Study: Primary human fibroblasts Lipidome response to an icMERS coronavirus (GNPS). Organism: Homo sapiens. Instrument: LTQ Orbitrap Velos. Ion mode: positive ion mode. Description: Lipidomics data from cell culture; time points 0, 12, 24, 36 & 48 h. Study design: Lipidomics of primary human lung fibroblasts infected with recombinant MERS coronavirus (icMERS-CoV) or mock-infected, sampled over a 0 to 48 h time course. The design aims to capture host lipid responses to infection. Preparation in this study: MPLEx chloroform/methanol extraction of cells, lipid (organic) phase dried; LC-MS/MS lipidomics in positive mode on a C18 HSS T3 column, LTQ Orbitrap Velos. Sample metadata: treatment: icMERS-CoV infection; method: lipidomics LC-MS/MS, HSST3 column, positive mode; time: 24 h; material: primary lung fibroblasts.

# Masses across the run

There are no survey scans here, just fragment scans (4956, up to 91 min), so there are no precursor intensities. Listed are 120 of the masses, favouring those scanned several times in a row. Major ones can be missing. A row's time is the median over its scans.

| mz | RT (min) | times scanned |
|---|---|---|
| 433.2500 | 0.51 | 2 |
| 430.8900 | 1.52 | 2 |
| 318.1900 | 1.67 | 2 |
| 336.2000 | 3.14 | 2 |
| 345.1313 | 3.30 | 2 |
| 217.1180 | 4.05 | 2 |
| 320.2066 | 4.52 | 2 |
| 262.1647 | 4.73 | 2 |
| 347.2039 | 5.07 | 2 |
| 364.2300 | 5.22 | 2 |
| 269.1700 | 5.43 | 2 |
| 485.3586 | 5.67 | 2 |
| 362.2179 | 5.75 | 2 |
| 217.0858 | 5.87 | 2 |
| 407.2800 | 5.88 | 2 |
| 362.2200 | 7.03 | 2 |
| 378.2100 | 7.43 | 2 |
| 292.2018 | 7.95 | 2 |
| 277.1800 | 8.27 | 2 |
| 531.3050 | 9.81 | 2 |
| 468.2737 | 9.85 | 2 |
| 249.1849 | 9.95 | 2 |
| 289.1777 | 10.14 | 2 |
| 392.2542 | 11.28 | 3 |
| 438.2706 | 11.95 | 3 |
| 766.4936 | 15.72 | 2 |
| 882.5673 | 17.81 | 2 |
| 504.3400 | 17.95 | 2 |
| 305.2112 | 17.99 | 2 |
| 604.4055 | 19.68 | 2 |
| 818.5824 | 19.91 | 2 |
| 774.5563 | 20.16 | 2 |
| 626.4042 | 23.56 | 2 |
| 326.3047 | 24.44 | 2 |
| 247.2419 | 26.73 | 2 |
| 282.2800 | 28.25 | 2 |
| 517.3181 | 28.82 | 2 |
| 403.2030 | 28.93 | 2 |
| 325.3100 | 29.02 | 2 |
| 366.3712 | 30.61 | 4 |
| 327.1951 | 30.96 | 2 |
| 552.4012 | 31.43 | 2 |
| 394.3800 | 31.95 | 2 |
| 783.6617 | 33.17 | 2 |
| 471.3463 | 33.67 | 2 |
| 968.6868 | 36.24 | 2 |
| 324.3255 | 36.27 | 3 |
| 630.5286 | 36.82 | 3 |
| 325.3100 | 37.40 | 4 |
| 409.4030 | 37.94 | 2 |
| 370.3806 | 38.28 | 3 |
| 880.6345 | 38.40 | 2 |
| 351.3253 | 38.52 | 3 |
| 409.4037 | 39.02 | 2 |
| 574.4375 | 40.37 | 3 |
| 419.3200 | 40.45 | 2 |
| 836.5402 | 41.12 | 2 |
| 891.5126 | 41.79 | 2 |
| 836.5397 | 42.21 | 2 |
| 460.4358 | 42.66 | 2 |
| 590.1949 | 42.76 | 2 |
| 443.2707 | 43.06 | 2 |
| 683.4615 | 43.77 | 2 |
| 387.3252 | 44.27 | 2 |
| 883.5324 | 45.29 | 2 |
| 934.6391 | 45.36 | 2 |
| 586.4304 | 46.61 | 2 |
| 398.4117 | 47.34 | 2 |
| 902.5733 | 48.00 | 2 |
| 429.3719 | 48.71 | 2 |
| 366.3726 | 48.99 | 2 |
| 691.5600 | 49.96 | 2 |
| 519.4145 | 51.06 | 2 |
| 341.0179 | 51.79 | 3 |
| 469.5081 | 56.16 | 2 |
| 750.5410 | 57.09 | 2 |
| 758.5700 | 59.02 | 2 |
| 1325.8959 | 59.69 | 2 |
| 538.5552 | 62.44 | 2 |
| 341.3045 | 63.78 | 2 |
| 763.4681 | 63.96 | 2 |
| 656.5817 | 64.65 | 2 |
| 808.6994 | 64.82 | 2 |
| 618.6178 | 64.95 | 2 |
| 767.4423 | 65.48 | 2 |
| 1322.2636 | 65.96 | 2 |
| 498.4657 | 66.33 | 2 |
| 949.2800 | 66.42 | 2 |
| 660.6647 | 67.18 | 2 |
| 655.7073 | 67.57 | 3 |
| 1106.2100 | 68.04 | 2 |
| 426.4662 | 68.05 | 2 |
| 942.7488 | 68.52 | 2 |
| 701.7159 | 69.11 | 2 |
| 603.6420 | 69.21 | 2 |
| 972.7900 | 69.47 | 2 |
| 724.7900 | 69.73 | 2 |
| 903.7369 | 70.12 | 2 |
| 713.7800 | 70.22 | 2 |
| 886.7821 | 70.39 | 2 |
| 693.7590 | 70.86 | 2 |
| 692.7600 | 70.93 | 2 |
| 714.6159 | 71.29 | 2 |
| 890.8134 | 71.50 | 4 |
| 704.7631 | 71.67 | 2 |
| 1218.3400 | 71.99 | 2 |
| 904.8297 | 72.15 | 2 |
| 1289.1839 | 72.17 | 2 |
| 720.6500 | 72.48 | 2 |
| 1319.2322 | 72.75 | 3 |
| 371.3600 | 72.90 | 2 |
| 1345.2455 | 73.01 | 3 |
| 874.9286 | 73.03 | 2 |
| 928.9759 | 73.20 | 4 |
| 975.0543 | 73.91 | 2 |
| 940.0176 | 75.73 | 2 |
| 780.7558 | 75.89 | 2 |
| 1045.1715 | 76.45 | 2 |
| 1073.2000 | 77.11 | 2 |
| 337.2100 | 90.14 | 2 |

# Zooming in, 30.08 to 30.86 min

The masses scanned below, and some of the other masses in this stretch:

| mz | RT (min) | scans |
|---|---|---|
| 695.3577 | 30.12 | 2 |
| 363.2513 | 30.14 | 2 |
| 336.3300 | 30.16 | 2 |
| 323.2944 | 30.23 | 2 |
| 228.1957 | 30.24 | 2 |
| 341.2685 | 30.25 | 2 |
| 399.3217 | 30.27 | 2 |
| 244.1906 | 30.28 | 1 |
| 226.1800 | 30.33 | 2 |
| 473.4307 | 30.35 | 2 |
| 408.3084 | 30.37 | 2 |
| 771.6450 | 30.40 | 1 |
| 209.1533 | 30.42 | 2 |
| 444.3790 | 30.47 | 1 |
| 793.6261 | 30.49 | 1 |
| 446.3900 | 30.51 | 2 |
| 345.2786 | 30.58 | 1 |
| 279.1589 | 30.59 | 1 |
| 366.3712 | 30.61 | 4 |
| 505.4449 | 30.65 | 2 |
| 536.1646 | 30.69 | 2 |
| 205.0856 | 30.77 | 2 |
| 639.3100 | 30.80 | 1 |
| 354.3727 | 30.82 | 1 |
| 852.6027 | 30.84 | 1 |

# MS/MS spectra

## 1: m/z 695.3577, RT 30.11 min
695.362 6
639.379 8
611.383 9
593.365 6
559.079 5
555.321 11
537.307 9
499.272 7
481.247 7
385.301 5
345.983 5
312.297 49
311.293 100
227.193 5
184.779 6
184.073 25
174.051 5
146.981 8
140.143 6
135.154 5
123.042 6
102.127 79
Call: Small ions: 140.143 C9H18N+, 102.127 C6H16N+. No confident formula. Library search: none.

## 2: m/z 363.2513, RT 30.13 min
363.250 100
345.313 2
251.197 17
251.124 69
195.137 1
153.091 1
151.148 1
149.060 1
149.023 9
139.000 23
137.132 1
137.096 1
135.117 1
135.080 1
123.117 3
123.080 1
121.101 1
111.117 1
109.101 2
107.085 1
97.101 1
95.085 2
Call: [M+Na]+ of C20H36O4; probably Bis(2-ethylhexyl), CCCCC(CC)COC(=O)C=CC(=O)OCC(CC)CCCC or a near isomer.
Possible structures for C20H36O4 [M+Na]+ (probability): Bis(2-ethylhexyl), CCCCC(CC)COC(=O)C=CC(=O)OCC(CC)CCCC 0.38; 2-Butenedioic acid (2Z)-, dioctyl ester, CCCCCCCCOC(=O)C=CC(=O)OCCCCCCCC 0.07; bis(6-methylheptyl) (Z)-but-2-enedioate, CC(C)CCCCCOC(=O)C=CC(=O)OCCCCCC(C)C 0.03; none of these 0.52
Peak assignments: m/z 139.000 C4H4NaO4+; m/z 251.124 C12H20NaO4+; m/z 251.197 C14H28NaO2+; m/z 363.250 precursor

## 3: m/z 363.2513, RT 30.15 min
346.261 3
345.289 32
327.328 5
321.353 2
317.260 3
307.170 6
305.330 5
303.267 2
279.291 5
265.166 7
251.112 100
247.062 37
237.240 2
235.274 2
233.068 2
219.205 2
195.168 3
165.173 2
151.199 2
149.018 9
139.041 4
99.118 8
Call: Ion formula C20H36NaO4+; adduct and structure open. A better scan would help confirm this.

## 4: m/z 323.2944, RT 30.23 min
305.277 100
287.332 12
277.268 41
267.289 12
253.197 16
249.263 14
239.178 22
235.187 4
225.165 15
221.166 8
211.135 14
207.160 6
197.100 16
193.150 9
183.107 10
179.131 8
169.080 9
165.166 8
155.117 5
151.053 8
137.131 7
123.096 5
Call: Ion formula C21H39O2+; adduct and structure open. A better scan would help confirm this. Much of the strong signal is not assigned to this ion.

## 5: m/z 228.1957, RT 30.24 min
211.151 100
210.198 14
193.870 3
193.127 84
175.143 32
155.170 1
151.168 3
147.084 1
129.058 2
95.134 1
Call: Ion formula C13H26NO2+; adduct and structure open. A better scan would help confirm this. Much of the strong signal is not assigned to this ion.

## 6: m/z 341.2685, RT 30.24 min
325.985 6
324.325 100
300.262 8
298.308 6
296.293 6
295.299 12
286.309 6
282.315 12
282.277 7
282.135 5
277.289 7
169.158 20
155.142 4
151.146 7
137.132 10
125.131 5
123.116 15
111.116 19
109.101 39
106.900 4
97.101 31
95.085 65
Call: Tentative composition C20H37O4+. Another ion of the same compound would help confirm this.
Peak assignments: m/z 95.085 C7H11+; m/z 97.101 C7H13+; m/z 109.101 C8H13+; m/z 111.116 C8H15+; m/z 123.116 C9H15+; m/z 125.131 C9H17+; m/z 137.132 C10H17+; m/z 155.142 C10H19O+; m/z 169.158 C11H21O+

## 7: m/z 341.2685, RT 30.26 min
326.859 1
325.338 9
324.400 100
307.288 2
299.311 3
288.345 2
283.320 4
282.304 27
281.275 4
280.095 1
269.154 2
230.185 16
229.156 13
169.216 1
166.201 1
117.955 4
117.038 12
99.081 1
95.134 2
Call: Tentative composition C20H37O4+. Another ion of the same compound would help confirm this. Much of the strong signal is not assigned to this ion.

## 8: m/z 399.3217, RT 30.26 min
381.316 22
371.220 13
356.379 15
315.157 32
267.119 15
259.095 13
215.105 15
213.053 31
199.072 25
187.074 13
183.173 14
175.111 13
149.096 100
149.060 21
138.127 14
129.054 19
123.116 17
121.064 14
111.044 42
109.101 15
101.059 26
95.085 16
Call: Small ions: 138.127 C9H16N+, 123.116 C9H15+, 109.101 C8H13+, 95.085 C7H11+. No confident formula. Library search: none.

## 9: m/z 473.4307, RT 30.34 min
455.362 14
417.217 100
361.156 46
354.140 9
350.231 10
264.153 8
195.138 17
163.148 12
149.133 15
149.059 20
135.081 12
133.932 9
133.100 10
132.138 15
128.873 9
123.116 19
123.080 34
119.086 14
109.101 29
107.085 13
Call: Small ions: 163.148 C12H19+, 149.133 C11H17+, 135.081 C9H11O+, 133.100 C10H13+, 132.138 C7H18NO+, 123.116 C9H15+, 119.086 C9H11+, 109.101 C8H13+, 107.085 C8H11+. No confident formula. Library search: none.

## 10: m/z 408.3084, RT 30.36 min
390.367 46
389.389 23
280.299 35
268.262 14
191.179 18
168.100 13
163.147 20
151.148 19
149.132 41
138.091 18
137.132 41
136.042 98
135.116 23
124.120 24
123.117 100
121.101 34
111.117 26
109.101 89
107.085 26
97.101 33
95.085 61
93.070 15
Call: Small ions: 163.147 C12H19+, 151.148 C11H19+, 149.132 C11H17+, 137.132 C10H17+, 135.116 C10H15+, 123.117 C9H15+, 121.101 C9H13+, 111.117 C8H15+, 109.101 C8H13+, 107.085 C8H11+, 97.101 C7H13+, 95.085 C7H11+, 93.070 C7H9+. No confident formula. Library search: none.

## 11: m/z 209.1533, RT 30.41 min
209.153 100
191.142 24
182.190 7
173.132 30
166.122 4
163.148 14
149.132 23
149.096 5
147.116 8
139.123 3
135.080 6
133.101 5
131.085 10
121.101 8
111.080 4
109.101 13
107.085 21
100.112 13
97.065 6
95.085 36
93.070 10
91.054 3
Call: Likely formula C13H20O2 ([M+H]+, ion C13H21O2+).
Peak assignments: m/z 91.054 C7H7+; m/z 93.070 C7H9+; m/z 95.085 C7H11+; m/z 97.065 C6H9O+; m/z 107.085 C8H11+; m/z 109.101 C8H13+; m/z 111.080 C7H11O+ (loss of C6H10O); m/z 121.101 C9H13+ (loss of C4H8O2); m/z 131.085 C10H11+; m/z 133.101 C10H13+ (loss of C3H8O2); m/z 135.080 C9H11O+ (loss of C4H10O); m/z 147.116 C11H15+ (loss of C2H6O2); m/z 149.096 C10H13O+ (loss of C3H8O); m/z 149.132 C11H17+ (loss of C2H4O2); m/z 163.148 C12H19+ (loss of CH2O2); m/z 173.132 C13H17+ (loss of 2 H2O); m/z 191.142 C13H19O+ (loss of H2O); m/z 209.153 precursor

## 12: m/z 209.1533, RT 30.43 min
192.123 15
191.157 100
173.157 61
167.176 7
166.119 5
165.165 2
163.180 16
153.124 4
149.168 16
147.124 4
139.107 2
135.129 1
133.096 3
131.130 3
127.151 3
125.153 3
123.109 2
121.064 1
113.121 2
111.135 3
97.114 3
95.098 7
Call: Tentative composition C13H21O2+. A better scan would help confirm this. Much of the strong signal is not assigned to this ion.

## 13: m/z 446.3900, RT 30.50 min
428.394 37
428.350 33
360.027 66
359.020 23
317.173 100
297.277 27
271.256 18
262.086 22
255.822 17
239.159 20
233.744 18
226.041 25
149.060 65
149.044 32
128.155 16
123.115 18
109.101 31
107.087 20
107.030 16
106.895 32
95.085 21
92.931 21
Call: Small ions: 109.101 C8H13+, 95.085 C7H11+. No confident formula. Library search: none.

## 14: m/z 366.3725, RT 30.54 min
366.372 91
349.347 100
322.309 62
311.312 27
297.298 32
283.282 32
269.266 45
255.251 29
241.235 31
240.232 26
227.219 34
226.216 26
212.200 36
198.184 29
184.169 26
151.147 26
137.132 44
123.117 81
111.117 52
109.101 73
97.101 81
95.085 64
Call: Likely formula C24H47NO ([M+H]+, ion C24H48NO+).
Peak assignments: m/z 95.085 C7H11+; m/z 97.101 C7H13+; m/z 109.101 C8H13+; m/z 111.117 C8H15+; m/z 123.117 C9H15+; m/z 137.132 C10H17+; m/z 151.147 C11H19+; m/z 184.169 C11H22NO+; m/z 198.184 C12H24NO+; m/z 212.200 C13H26NO+; m/z 226.216 C14H28NO+; m/z 240.232 C15H30NO+; m/z 322.309 C21H40NO+ (loss of C3H8); m/z 349.347 C24H45O+ (loss of NH3); m/z 366.372 precursor

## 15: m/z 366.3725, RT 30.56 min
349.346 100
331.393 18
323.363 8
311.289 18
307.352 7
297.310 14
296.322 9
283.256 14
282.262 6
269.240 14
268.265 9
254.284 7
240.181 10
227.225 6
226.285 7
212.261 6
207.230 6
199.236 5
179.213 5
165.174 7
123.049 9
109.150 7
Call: Tentative composition C24H48NO+.
Peak assignments: m/z 254.284 C17H36N+; m/z 349.346 C24H45O+ (loss of NH3)

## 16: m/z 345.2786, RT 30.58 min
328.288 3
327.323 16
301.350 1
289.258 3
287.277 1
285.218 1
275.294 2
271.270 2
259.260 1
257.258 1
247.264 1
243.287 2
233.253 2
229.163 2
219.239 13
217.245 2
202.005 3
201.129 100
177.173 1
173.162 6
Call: Tentative composition C23H37O2+. A better scan would help confirm this.

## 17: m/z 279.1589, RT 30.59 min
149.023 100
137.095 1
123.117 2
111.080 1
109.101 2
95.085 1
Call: [M+H]+ of C16H22O4; a weak lead is Dibutyl phthalate, CCCCOC(=O)c1ccccc1C(=O)OCCCC or something close to it. Likely class: Benzene and substituted derivatives.
Peak assignments: m/z 149.023 C8H5O3+

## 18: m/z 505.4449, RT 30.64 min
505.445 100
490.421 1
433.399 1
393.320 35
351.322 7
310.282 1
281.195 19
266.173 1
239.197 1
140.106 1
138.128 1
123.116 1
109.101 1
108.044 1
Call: Tentative formulas, best first: C29H61O6+, score 0.45. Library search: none.

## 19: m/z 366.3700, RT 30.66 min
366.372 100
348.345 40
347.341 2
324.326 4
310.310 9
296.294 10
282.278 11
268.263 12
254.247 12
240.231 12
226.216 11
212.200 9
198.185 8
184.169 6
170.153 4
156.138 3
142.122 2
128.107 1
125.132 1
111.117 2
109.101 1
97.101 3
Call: Ion formula C24H48NO+; adduct and structure open. Likely class: Fatty Acyls.
Peak assignments: m/z 97.101 C7H13+; m/z 111.117 C8H15+; m/z 142.122 C8H16NO+; m/z 156.138 C9H18NO+; m/z 170.153 C10H20NO+; m/z 184.169 C11H22NO+; m/z 198.185 C12H24NO+; m/z 212.200 C13H26NO+; m/z 226.216 C14H28NO+; m/z 240.231 C15H30NO+; m/z 254.247 C16H32NO+; m/z 268.263 C17H34NO+ (loss of C7H14); m/z 282.278 C18H36NO+ (loss of C6H12); m/z 296.294 C19H38NO+ (loss of C5H10); m/z 310.310 C20H40NO+ (loss of C4H8); m/z 324.326 C21H42NO+ (loss of C3H6); m/z 366.372 precursor

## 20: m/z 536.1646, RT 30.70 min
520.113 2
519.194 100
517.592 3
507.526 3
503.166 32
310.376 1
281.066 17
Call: Reads as siloxane background ion. A better scan would help confirm this.

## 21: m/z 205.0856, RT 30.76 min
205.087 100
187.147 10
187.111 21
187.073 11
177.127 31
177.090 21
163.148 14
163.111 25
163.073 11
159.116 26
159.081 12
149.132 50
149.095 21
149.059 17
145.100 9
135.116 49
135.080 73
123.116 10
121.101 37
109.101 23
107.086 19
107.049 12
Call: Ion formula C12H13O3+; adduct and structure open.

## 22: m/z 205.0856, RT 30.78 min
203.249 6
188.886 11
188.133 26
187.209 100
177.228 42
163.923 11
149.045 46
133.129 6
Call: Ion formula C12H13O3+; adduct and structure open. A better scan would help confirm this. Much of the strong signal is not assigned to this ion.

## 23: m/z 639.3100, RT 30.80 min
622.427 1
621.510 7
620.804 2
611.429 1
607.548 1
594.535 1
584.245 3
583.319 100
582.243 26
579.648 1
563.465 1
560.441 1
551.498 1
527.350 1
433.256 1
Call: Tentative composition C44H39N4O+. A better scan would help confirm this.

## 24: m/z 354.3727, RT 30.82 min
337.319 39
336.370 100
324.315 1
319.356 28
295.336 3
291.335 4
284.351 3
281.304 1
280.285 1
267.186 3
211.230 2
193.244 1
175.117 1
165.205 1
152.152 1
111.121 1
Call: Tentative composition C23H48NO+. A better scan would help confirm this. Much of the strong signal is not assigned to this ion.

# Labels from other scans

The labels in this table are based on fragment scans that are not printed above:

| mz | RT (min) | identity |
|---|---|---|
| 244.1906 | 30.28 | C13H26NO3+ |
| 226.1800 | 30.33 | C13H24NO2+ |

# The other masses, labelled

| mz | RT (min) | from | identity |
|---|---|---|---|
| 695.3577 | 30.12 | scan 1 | unknown |
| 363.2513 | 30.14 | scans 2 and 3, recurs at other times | likely Bis(2-ethylhexyl) or an isomer, C20H36O4 [M+Na]+, usually a lab contaminant (perhaps background, or a peak's tail) |
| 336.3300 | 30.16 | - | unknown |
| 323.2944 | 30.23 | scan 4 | probably C21H39O2+ (the spectrum may be mixed) |
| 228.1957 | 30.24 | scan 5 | probably C13H26NO2+ (the spectrum may be mixed) |
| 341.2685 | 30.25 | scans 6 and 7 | tentatively C20H37O4+ |
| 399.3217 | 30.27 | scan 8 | unknown |
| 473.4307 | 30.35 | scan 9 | unknown |
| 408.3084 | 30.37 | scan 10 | unknown |
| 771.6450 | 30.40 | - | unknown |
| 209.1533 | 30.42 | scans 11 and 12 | probably C13H20O2 [M+H]+ |
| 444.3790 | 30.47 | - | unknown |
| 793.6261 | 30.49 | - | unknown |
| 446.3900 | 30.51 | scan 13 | unknown |
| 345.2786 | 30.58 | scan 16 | tentatively C23H37O2+ |
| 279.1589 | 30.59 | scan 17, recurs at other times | tentatively Dibutyl phthalate or an isomer, C16H22O4 [M+H]+, usually a lab contaminant (perhaps background, or a peak's tail) |
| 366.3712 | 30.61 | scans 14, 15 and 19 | probably C24H47NO [M+H]+ |
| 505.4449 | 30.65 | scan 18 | unknown |
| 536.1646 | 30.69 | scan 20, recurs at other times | probably a siloxane background ion (perhaps background, or a peak's tail) |
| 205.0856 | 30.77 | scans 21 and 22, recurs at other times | probably C12H13O3+ (perhaps background, or a peak's tail) |
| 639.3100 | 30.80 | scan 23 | tentatively C44H39N4O+ |
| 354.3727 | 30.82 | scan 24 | tentatively C23H48NO+ (the spectrum may be mixed) |
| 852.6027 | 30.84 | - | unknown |